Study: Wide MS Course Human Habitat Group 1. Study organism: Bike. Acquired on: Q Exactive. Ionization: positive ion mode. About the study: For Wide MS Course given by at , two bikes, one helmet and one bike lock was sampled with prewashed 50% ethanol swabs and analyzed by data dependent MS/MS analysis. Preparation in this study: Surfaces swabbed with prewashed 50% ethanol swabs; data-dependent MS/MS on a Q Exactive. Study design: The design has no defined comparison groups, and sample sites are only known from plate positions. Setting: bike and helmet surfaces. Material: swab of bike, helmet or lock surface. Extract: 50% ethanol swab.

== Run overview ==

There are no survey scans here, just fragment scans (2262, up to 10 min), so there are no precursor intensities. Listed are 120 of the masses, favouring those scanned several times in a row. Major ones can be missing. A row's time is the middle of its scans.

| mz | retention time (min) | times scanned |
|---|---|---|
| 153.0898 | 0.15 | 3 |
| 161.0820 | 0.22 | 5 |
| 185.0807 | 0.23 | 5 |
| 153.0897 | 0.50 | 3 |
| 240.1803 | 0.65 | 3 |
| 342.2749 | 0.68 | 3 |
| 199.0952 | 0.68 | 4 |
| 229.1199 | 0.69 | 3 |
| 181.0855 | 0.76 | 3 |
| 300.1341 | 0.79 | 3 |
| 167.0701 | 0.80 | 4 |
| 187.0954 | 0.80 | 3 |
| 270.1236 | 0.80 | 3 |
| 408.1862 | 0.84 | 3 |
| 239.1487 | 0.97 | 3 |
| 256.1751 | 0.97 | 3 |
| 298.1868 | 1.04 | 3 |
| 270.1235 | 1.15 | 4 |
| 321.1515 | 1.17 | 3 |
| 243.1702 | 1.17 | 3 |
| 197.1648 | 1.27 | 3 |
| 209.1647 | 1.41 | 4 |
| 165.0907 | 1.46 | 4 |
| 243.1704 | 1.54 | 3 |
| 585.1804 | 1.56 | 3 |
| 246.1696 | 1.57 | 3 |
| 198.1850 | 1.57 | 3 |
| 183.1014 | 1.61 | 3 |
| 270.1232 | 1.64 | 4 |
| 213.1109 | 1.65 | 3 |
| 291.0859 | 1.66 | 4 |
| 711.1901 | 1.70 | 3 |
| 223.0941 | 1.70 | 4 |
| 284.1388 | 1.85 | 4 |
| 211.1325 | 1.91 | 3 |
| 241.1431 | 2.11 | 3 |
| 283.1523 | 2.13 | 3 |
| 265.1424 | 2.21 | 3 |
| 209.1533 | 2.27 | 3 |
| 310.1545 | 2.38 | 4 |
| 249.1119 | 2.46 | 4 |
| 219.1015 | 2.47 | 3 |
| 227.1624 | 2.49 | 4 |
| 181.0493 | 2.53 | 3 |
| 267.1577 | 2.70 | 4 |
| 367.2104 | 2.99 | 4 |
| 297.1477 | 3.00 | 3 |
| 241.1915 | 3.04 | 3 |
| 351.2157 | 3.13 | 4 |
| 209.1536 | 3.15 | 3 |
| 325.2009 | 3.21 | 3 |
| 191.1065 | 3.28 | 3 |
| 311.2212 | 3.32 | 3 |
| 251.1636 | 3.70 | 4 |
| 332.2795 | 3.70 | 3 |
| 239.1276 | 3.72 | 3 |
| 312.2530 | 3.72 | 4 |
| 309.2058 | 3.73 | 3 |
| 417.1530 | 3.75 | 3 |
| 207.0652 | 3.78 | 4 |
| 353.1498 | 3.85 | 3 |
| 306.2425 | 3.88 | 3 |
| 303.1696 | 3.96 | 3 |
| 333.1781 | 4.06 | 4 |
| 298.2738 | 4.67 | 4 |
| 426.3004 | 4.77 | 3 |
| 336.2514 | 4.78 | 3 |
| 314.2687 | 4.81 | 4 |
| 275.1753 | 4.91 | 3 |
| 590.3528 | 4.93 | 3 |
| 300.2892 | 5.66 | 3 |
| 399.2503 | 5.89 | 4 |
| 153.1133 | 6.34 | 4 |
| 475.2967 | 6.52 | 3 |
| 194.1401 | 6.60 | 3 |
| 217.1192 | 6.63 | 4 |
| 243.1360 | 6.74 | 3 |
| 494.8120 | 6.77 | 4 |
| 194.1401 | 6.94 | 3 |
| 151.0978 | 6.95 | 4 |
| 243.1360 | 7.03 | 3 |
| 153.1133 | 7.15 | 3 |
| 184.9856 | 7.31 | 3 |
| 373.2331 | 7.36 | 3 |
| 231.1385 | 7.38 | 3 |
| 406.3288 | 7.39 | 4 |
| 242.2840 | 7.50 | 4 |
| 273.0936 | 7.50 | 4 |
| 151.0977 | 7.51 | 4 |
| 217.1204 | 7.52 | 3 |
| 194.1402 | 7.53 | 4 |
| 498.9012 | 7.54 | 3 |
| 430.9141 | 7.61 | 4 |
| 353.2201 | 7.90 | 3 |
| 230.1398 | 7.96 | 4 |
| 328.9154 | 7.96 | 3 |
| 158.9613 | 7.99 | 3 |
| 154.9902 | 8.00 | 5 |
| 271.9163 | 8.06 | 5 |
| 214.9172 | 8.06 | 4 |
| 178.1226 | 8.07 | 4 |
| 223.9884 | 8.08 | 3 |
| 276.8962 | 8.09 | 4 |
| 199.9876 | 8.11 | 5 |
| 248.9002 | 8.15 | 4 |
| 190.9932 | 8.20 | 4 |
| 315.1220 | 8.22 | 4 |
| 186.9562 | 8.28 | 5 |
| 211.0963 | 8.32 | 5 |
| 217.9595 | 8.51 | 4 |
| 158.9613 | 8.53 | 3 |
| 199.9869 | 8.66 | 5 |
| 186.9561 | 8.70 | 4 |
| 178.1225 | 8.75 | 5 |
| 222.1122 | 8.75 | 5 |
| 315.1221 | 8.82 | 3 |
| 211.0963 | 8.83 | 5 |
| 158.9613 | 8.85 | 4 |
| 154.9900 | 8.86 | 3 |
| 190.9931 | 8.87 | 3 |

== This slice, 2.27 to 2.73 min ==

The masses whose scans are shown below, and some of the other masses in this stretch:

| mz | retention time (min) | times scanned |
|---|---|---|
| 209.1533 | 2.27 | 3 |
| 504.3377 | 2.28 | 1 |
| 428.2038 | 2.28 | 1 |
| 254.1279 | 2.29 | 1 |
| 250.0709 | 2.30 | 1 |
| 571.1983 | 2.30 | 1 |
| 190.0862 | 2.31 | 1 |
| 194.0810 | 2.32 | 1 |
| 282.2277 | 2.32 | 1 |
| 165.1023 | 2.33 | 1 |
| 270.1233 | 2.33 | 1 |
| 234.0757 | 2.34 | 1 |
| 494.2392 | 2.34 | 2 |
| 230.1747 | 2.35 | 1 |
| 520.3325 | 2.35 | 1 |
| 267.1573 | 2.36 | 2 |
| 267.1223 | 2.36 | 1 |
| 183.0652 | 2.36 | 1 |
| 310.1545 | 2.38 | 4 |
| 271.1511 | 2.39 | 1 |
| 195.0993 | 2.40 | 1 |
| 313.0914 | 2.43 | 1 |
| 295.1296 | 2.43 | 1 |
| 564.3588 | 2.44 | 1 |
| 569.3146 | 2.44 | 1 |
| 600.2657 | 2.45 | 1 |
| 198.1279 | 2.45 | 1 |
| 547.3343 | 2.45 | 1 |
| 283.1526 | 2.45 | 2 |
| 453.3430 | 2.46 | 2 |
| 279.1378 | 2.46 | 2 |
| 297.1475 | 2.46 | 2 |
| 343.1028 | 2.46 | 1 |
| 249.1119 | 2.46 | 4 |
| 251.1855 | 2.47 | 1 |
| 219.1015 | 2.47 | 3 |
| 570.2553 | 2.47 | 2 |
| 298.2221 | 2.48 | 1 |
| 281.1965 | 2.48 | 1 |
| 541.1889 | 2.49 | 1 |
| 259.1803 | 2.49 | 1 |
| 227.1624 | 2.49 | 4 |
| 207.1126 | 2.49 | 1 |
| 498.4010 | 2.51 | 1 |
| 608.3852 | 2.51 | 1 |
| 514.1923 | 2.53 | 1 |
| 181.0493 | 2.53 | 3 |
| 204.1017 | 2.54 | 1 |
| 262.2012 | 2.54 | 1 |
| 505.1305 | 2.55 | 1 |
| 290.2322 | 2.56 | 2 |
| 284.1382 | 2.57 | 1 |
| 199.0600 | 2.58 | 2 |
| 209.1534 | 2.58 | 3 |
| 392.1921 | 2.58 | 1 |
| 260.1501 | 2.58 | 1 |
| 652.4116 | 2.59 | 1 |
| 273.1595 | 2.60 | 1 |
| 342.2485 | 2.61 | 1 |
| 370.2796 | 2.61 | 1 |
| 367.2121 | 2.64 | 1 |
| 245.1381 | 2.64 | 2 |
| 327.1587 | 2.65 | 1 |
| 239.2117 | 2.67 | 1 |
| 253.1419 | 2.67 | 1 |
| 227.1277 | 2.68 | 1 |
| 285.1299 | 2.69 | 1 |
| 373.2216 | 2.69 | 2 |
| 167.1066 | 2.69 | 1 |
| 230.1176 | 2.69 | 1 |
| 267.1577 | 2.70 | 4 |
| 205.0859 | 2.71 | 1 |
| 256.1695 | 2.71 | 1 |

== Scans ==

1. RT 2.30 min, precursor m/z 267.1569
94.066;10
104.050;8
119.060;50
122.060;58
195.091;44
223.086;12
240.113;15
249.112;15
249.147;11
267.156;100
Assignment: Ion formula probably C13H24NaO4+. Another ion of the same compound would help confirm this. Much of the strong signal is not assigned to this ion.

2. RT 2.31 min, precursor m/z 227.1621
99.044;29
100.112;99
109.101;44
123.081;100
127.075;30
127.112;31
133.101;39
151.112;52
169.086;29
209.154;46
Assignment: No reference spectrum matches. Formula: undetermined. By mass alone: 151.112 C10H15O+.

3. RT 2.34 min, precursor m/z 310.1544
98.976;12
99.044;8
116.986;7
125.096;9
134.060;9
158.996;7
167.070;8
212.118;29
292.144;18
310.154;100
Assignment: Ion formula probably C18H20N3O2+.
Peak formulas, by exact mass: 310.154 C18H20N3O2+ (precursor) | 292.144 C18H18N3O+ loss of H2O | 212.118 C13H14N3+ loss of C5H6O2 | 134.060 C8H8NO+ | 125.096 C8H13O+ | 99.044 C5H7O2+

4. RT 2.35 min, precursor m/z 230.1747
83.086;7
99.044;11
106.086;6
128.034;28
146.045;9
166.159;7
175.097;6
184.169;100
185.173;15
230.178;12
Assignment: Likely formula C12H23NO3 ([M+H]+, ion C12H24NO3+). Likely class: Carboxylic acids and derivatives.
Peak formulas, by exact mass: 184.169 C11H22NO+ loss of CH2O2 | 166.159 C11H20N+ loss of CH2O2 + H2O | 106.086 C4H12NO2+ | 99.044 C5H7O2+ | 83.086 C6H11+

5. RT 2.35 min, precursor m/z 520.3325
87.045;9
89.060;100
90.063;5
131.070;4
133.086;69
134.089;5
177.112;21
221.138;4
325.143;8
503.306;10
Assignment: [M+NH4]+ of undecaethylene glycol (C22H46O12); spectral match. OCCOCCOCCOCCOCCOCCOCCOCCOCCOCCOCCO. Belongs to Organic oxygen compounds / Organooxygen compounds.
Peak formulas, by exact mass: 503.306 C22H47O12+ loss of NH3 | 221.138 C10H21O5+ (piece *CCOCCOCCOCCOCCO) | 177.112 C8H17O4+ (piece *CCOCCOCCOCCO) | 133.086 C6H13O3+ (piece *CCOCCOCCO) | 131.070 C6H11O3+ | 89.060 C4H9O2+ (piece *CCOCCO) | 87.045 C4H7O2+

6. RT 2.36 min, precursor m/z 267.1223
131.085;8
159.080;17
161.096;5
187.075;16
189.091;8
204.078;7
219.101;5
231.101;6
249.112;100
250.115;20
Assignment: Likely formula C14H18O5 ([M+H]+, ion C14H19O5+).
Peak formulas, by exact mass: 249.112 C14H17O4+ loss of H2O | 231.101 C14H15O3+ loss of 2 H2O | 219.101 C13H15O3+ loss of CH4O2 | 189.091 C12H13O2+ loss of C2H6O3 | 187.075 C12H11O2+ | 161.096 C11H13O+ | 159.080 C11H11O+ | 131.085 C10H11+

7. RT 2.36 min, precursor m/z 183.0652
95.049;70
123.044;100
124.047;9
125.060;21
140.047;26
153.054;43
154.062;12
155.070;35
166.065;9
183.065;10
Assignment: Likely formula C9H10O4 ([M+H]+, ion C9H11O4+).
Peak formulas, by exact mass: 183.065 C9H11O4+ (precursor) | 155.070 C8H11O3+ loss of CO | 154.062 C8H10O3+• | 153.054 C8H9O3+ loss of CH2O | 140.047 C7H8O3+• | 125.060 C7H9O2+ loss of C2H2O2 | 123.044 C7H7O2+ loss of C2H4O2 | 95.049 C6H7O+ loss of C3H4O3
Structure candidates for C9H10O4 [M+H]+, most likely first: Syringaldehyde, COc1cc(C=O)cc(OC)c1O, p=29% | 5-hydroxy-2,4-dimethoxybenzaldehyde, COc1cc(OC)c(C=O)cc1O, p=3% | 4-hydroxy-2,5-dimethoxybenzaldehyde, COc1cc(C=O)c(OC)cc1O, p=3% | something else, p=65%

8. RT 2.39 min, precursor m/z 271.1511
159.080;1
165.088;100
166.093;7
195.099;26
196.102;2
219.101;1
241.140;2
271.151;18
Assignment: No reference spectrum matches. Formula candidates: C12H24NaO5+ 0.16.

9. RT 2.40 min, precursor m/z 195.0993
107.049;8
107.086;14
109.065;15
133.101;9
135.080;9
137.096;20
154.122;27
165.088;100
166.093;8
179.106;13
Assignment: Likely formula C11H14O3 ([M+H]+, ion C11H15O3+).

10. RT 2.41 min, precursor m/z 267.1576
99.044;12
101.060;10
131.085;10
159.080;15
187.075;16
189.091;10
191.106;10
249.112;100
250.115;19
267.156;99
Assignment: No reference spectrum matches. Formula: undetermined. By mass alone: 131.085 C10H11+, 101.060 C5H9O2+, 99.044 C5H7O2+.

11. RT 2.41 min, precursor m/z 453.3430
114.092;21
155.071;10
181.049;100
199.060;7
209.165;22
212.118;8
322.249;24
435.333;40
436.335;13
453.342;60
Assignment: Tentatively O=C1CCCCCNC(=O)CCCCCNC(=O)CCCCCNC(=O)CCCCCN1 or a related isomer (C24H44N4O4, [M+H]+).
Peak formulas, by exact mass: 453.342 C24H45N4O4+ (precursor) | 435.333 C24H43N4O3+ loss of H2O | 322.249 C18H32N3O2+ | 212.118 C13H14N3+ | 209.165 C12H21N2O+ | 181.049 C9H9O4+ | 155.071 C8H11O3+ | 114.092 C6H12NO+
Structure candidates for C24H44N4O4 [M+H]+, most likely first: O=C1CCCCCNC(=O)CCCCCNC(=O)CCCCCNC(=O)CCCCCN1, p=38% | CC1CCCC(=O)NCCCCCC(=O)NCCCCCC(=O)NCCCCCC(=O)N1 (in silico), p=3% | something else, p=59%

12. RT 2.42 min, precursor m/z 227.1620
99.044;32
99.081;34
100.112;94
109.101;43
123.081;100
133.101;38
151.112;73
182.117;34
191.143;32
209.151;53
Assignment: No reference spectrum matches. Formula: undetermined. Precursor loses H2O to 209.151. By mass alone: 151.112 C10H15O+.

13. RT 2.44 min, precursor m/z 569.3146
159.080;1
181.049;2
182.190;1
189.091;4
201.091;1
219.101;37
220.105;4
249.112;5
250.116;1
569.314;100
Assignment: Likely dodecaethylene glycol, OCCOCCOCCOCCOCCOCCOCCOCCOCCOCCOCCOCCO (C24H50O13, [M+Na]+). Likely class: Organooxygen compounds. Another ion of the same compound would help confirm this.
Peak formulas, by exact mass: 569.314 C24H50NaO13+ (precursor) | 249.112 C14H17O4+ | 219.101 C13H15O3+ | 189.091 C12H13O2+ | 181.049 C9H9O4+

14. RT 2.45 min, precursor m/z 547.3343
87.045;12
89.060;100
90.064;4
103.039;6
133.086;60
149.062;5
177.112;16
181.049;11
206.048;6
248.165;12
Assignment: Comes out with scan 13, and the two masses fit one molecule, C24H50O13, as [M+Na]+ there and [M+H]+ here. Likely dodecaethylene glycol, OCCOCCOCCOCCOCCOCCOCCOCCOCCOCCOCCOCCO (C24H50O13, [M+H]+). Likely class: Organooxygen compounds.
Peak formulas, by exact mass: 181.049 C9H9O4+ | 177.112 C8H17O4+ (piece *CCOCCOCCOCCO) | 133.086 C6H13O3+ (piece *CCOCCOCCO) | 103.039 C4H7O3+ | 89.060 C4H9O2+ (piece *CCOCCO) | 87.045 C4H7O2+
Structure candidates for C24H50O13 [M+H]+, most likely first: dodecaethylene glycol, OCCOCCOCCOCCOCCOCCOCCOCCOCCOCCOCCOCCO, p=81% | something else, p=19%

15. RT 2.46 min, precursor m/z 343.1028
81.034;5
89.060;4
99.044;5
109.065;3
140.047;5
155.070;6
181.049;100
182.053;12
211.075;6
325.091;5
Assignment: Tentatively COc1cc(C(=O)OCC2OC(O)C(O)C(O)C2O)cc(OC)c1O or a related isomer (C15H20O10, [M+H-H2O]+).
Peak formulas, by exact mass: 325.091 C15H17O8+ loss of H2O | 211.075 C14H11O2+ | 181.049 C9H9O4+ | 155.070 C8H11O3+ | 99.044 C5H7O2+ | 81.034 C5H5O+
Structure candidates for C15H20O10 [M+H-H2O]+, most likely first: COc1cc(C(=O)OCC2OC(O)C(O)C(O)C2O)cc(OC)c1O, p=38% | Benzoic acid + 1O, 2MeO, O-Hex, COc1cc(C(=O)OC2OC(CO)C(O)C(O)C2O)cc(OC)c1O, p=6% | something else, p=56%

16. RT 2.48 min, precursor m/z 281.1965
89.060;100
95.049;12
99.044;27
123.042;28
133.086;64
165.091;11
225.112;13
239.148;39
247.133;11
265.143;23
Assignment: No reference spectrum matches. Formula candidates: C13H29O6+ 0.22. By mass alone: 133.086 C6H13O3+, 89.060 C4H9O2+. Possible markers: 133.086 (polyethylene glycol unit), 89.060 (polyethylene glycol unit).

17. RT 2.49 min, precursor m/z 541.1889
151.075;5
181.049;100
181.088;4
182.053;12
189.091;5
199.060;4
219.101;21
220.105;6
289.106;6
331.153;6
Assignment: Ion formula probably C23H34NaO13+. The call may need more than this one scan.
Peak formulas, by exact mass: 331.153 C19H23O5+ | 289.106 C16H17O5+ | 219.101 C13H15O3+ | 199.060 C9H11O5+ | 189.091 C12H13O2+ | 181.049 C9H9O4+ | 151.075 C9H11O2+

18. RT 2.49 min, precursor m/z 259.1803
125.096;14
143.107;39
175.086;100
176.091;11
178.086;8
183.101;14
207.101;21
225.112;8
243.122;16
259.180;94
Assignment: Ion formula probably C16H23N2O+.
Peak formulas, by exact mass: 259.180 C16H23N2O+ (precursor) | 175.086 C10H11N2O+ loss of C6H12 | 125.096 C8H13O+

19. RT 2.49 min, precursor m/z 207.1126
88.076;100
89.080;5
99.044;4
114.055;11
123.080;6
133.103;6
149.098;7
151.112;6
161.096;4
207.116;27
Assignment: Likely N-phenylmorpholine-4-carboxamide, O=C(Nc1ccccc1)N1CCOCC1 (C11H14N2O2, [M+H]+). Likely class: Benzene and substituted derivatives.
Peak formulas, by exact mass: 151.112 C10H15O+ loss of CN2O | 123.080 C8H11O+ loss of C3H4N2O | 114.055 C5H8NO2+ (piece *C(=O)N1CCOCC1) | 99.044 C5H7O2+ | 88.076 C4H10NO+ (piece *N1CCOCC1)
Structure candidates for C11H14N2O2 [M+H]+, most likely first: N-phenylmorpholine-4-carboxamide, O=C(Nc1ccccc1)N1CCOCC1, p=82% | something else, p=18%

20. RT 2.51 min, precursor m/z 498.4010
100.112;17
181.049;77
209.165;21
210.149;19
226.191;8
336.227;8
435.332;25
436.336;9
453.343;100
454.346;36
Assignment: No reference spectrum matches. Formula: undetermined. Precursor loses C2H7N to 453.343. By mass alone: 100.112 C6H14N+.

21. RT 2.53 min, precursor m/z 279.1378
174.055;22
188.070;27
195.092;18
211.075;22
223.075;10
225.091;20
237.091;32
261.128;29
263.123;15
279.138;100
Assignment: Likely formula C19H18O2 ([M+H]+, ion C19H19O2+).
Peak formulas, by exact mass: 279.138 C19H19O2+ (precursor) | 261.128 C19H17O+ loss of H2O | 237.091 C16H13O2+ loss of C3H6 | 225.091 C15H13O2+ loss of C4H6 | 223.075 C15H11O2+ loss of C4H8 | 211.075 C14H11O2+ loss of C5H8
Structure candidates for C19H18O2 [M+H]+, most likely first: Oc1ccc2cc1-c1cc(ccc1O)CCC=CC=CC2, p=10% | Oc1ccc2cc1Oc1ccc(cc1)CCC=CC=CC2, p=8% | something else, p=82%

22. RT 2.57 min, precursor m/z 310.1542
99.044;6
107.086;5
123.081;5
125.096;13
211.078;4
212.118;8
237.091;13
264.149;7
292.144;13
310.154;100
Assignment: Likely formula C18H19N3O2 ([M+H]+, ion C18H20N3O2+). A better scan would help confirm this.
Peak formulas, by exact mass: 310.154 C18H20N3O2+ (precursor) | 292.144 C18H18N3O+ loss of H2O | 264.149 C17H18N3+ loss of CH2O2 | 237.091 C16H13O2+ loss of C2H7N3 | 212.118 C13H14N3+ loss of C5H6O2 | 125.096 C8H13O+ | 123.081 C8H11O+ | 107.086 C8H11+ | 99.044 C5H7O2+

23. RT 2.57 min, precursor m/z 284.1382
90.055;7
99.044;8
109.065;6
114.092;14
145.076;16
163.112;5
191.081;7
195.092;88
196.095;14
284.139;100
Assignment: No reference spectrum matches. Formula candidates: C16H18N3O2+ 0.14. By mass alone: 163.112 C11H15O+, 145.076 C9H9N2+, 114.092 C6H12NO+, 109.065 C7H9O+, 99.044 C5H7O2+, 90.055 C3H8NO2+.

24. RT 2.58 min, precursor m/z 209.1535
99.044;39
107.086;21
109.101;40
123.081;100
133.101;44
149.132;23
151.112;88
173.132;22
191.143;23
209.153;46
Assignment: The ion is C13H21O2+.
Peak formulas, by exact mass: 209.153 C13H21O2+ (precursor) | 191.143 C13H19O+ loss of H2O | 173.132 C13H17+ loss of 2 H2O | 151.112 C10H15O+ loss of C3H6O | 149.132 C11H17+ loss of C2H4O2 | 133.101 C10H13+ loss of C3H8O2 | 123.081 C8H11O+ loss of C5H10O | 109.101 C8H13+ | 107.086 C8H11+ | 99.044 C5H7O2+

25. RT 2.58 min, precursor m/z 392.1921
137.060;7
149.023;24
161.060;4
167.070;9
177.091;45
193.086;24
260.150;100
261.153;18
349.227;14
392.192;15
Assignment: Reads as magnesium adduct ion (MgC16H33N2O5Cl+).

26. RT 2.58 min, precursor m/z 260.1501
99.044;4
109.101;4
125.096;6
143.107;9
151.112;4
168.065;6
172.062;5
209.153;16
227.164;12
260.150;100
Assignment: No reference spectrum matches. Formula: undetermined. By mass alone: 151.112 C10H15O+, 143.107 C8H15O2+, 125.096 C8H13O+, 109.101 C8H13+, 99.044 C5H7O2+.

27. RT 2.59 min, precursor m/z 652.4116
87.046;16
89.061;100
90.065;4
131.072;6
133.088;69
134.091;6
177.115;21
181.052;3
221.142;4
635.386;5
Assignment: Ion formula probably C28H62NO15+. Another ion of the same compound would help confirm this. Much of the strong signal is not assigned to this ion.

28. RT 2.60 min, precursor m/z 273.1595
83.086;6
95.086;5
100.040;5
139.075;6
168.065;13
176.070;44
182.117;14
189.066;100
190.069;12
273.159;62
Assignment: Ion formula probably C16H21N2O2+.
Peak formulas, by exact mass: 273.159 C16H21N2O2+ (precursor) | 189.066 C10H9N2O2+ loss of C6H12 | 182.117 C10H16NO2+ loss of C6H5N | 176.070 C10H10NO2+ loss of C6H11N | 139.075 C8H11O2+ | 100.040 C4H6NO2+ | 95.086 C7H11+ | 83.086 C6H11+

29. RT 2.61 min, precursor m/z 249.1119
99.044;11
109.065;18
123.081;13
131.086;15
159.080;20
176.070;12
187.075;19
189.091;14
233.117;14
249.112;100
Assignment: The ion is C14H17O4+.
Peak formulas, by exact mass: 249.112 C14H17O4+ (precursor) | 189.091 C12H13O2+ loss of C2H4O2 | 187.075 C12H11O2+ loss of C2H6O2 | 159.080 C11H11O+ loss of C3H6O3 | 131.086 C10H11+ | 123.081 C8H11O+ | 109.065 C7H9O+ | 99.044 C5H7O2+

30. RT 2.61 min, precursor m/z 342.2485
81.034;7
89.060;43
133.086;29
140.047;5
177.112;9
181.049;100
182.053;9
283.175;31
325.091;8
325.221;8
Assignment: Likely formula C15H32O7 ([M+NH4]+, ion C15H36NO7+). Likely class: Organooxygen compounds.
Peak formulas, by exact mass: 325.221 C15H33O7+ loss of NH3 | 283.175 C12H27O7+ loss of C3H9N | 177.112 C8H17O4+ | 133.086 C6H13O3+ | 89.060 C4H9O2+ | 81.034 C5H5O+
Structure candidates for C15H32O7 [M+NH4]+, most likely first: CCCOCCOCCOCCOCCOCCOCCO, p=38% | CC(C)OCCOCCOCCOCCOCCOCCO, p=4% | something else, p=58%

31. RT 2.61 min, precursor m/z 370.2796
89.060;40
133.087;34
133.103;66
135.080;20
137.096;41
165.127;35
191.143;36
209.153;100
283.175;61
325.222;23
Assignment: Ion formula probably C17H40NO7+. The call may need more than this one scan.
Peak formulas, by exact mass: 325.222 C15H33O7+ loss of C2H7N | 283.175 C12H27O7+ loss of C5H13N | 191.143 C13H19O+ | 165.127 C11H17O+ | 137.096 C9H13O+ | 135.080 C9H11O+ | 89.060 C4H9O2+

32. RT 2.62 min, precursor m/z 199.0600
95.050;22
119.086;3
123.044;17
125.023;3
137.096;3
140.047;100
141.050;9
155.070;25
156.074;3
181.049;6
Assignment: Level 2: Syringic acid | C9H10O5 | [M+H]+ | COc1cc(C(=O)O)cc(OC)c1O. Class: Benzenoids > Benzene and substituted derivatives.
Peak formulas, by exact mass: 181.049 C9H9O4+ loss of H2O | 155.070 C8H11O3+ loss of CO2 | 140.047 C7H8O3+• | 125.023 C6H5O3+ loss of C3H6O2 | 123.044 C7H7O2+ loss of C2H4O3 | 95.050 C6H7O+

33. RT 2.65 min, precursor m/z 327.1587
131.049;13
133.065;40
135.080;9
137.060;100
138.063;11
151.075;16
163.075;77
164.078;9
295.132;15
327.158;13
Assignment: The ion is C20H23O4+.
Peak formulas, by exact mass: 327.158 C20H23O4+ (precursor) | 295.132 C19H19O3+ loss of CH4O | 163.075 C10H11O2+ | 151.075 C9H11O2+ | 137.060 C8H9O2+ | 135.080 C9H11O+ | 133.065 C9H9O+ | 131.049 C9H7O+

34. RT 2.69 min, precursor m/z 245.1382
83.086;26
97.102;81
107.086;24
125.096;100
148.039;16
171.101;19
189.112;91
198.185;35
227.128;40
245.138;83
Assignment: The ion is C12H21O5+.
Peak formulas, by exact mass: 245.138 C12H21O5+ (precursor) | 227.128 C12H19O4+ loss of H2O | 189.112 C9H17O4+ loss of C3H4O | 171.101 C9H15O3+ loss of C3H6O2 | 125.096 C8H13O+ | 107.086 C8H11+ | 97.102 C7H13+ | 83.086 C6H11+

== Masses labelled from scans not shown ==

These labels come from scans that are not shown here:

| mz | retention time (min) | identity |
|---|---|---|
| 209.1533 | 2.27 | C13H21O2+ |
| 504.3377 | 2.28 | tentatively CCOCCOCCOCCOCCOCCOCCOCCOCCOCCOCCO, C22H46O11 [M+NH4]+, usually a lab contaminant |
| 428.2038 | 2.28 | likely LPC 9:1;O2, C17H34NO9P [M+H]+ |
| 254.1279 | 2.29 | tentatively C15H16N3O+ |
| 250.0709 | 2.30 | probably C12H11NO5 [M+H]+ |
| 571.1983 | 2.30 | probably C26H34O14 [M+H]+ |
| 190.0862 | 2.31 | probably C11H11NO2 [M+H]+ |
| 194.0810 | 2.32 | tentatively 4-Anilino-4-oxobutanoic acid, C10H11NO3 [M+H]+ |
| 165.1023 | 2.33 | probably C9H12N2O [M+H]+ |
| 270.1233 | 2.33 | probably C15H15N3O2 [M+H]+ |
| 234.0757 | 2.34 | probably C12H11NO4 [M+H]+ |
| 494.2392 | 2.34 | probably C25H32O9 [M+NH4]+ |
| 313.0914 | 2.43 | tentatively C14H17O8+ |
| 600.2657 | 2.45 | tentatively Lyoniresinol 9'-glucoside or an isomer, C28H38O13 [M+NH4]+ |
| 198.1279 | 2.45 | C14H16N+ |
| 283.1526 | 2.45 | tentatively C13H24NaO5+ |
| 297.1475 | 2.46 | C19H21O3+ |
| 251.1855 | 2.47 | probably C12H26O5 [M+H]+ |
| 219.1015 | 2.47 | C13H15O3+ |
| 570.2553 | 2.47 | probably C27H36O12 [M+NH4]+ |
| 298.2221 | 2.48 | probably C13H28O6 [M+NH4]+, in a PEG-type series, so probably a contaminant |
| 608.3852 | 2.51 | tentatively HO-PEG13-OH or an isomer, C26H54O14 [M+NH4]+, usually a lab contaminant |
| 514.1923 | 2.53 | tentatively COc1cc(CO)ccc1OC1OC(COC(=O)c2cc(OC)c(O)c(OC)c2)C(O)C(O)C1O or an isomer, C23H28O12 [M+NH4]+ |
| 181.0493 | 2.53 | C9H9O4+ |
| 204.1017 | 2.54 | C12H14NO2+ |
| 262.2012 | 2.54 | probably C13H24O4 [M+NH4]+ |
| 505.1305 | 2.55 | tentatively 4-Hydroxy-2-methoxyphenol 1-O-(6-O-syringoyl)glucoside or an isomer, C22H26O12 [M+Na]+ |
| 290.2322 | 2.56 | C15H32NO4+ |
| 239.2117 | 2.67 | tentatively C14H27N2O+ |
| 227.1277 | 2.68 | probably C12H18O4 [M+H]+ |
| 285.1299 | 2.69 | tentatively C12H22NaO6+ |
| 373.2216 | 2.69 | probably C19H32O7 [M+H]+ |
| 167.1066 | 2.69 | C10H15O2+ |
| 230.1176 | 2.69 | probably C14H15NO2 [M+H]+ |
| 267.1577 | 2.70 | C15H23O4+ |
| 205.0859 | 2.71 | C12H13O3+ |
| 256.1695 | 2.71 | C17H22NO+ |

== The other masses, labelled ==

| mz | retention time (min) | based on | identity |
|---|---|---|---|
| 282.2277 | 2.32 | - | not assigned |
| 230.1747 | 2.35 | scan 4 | probably C12H23NO3 [M+H]+ |
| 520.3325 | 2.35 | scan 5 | putatively undecaethylene glycol, C22H46O12 [M+NH4]+, usually a lab contaminant |
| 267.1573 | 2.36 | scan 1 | tentatively C13H24NaO4+ (the spectrum may be mixed) |
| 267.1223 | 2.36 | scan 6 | probably C14H18O5 [M+H]+ |
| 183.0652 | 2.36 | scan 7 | probably C9H10O4 [M+H]+ |
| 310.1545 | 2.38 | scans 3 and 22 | probably C18H19N3O2 [M+H]+ |
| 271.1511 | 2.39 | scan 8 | not assigned |
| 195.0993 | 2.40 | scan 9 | probably C11H14O3 [M+H]+ |
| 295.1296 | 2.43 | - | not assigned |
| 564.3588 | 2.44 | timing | probably [M+NH4]+ of the molecule that gives 547.3343 (likely dodecaethylene glycol), usually a lab contaminant |
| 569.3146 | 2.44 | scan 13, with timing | probably [M+Na]+ of the molecule that gives 547.3343 (likely dodecaethylene glycol), usually a lab contaminant |
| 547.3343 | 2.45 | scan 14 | likely dodecaethylene glycol, C24H50O13 [M+H]+, usually a lab contaminant |
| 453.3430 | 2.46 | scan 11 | tentatively O=C1CCCCCNC(=O)CCCCCNC(=O)CCCCCNC(=O)CCCCCN1 or an isomer, C24H44N4O4 [M+H]+, usually a lab contaminant |
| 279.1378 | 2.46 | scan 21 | probably C19H18O2 [M+H]+ |
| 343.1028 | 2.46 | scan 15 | tentatively COc1cc(C(=O)OCC2OC(O)C(O)C(O)C2O)cc(OC)c1O or an isomer, C15H20O10 [M+H-H2O]+ |
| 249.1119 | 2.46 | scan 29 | C14H17O4+ |
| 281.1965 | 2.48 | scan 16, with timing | probably [M+H]+ of the molecule that gives 298.2221 (C13H28O6), in a PEG-type series, so probably a contaminant |
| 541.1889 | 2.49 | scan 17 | tentatively C23H34NaO13+ |
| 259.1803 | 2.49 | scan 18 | tentatively C16H23N2O+ |
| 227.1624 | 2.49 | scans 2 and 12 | not assigned |
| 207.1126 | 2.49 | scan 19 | likely N-phenylmorpholine-4-carboxamide, C11H14N2O2 [M+H]+ |
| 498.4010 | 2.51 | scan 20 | not assigned |
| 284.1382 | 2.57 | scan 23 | not assigned |
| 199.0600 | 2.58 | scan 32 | putatively Syringic acid, C9H10O5 [M+H]+ |
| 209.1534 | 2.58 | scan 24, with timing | probably [M+H-2H2O]+ of the molecule that gives 262.2012 (C13H24O4) |
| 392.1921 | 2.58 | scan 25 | probably a magnesium adduct ion |
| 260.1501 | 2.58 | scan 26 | not assigned |
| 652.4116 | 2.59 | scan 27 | tentatively C28H62NO15+ (the spectrum may be mixed) |
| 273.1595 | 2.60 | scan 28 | tentatively C16H21N2O2+ |
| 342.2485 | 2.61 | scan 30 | probably C15H32O7 [M+NH4]+, in a PEG-type series, so probably a contaminant |
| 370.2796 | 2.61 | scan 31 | tentatively C17H40NO7+ |
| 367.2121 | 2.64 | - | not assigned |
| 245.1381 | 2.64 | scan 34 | C12H21O5+ |
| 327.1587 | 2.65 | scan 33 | C20H23O4+ |
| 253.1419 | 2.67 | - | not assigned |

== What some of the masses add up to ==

- At 2.45 min, 3 masses probably come from one molecule, likely dodecaethylene glycol (C24H50O13), usually a lab contaminant: 547.3343 [M+H]+, 569.3146 [M+Na]+ and 564.3588 [M+NH4]+.
- At 2.48 min, 2 masses probably come from one molecule, C13H28O6, in a PEG-type series, so probably a contaminant: 298.2221 [M+NH4]+ and 281.1965 [M+H]+.
- At 2.54 min, 2 masses probably come from one molecule, C13H24O4: 262.2012 [M+NH4]+ and 209.1534 [M+H-2H2O]+.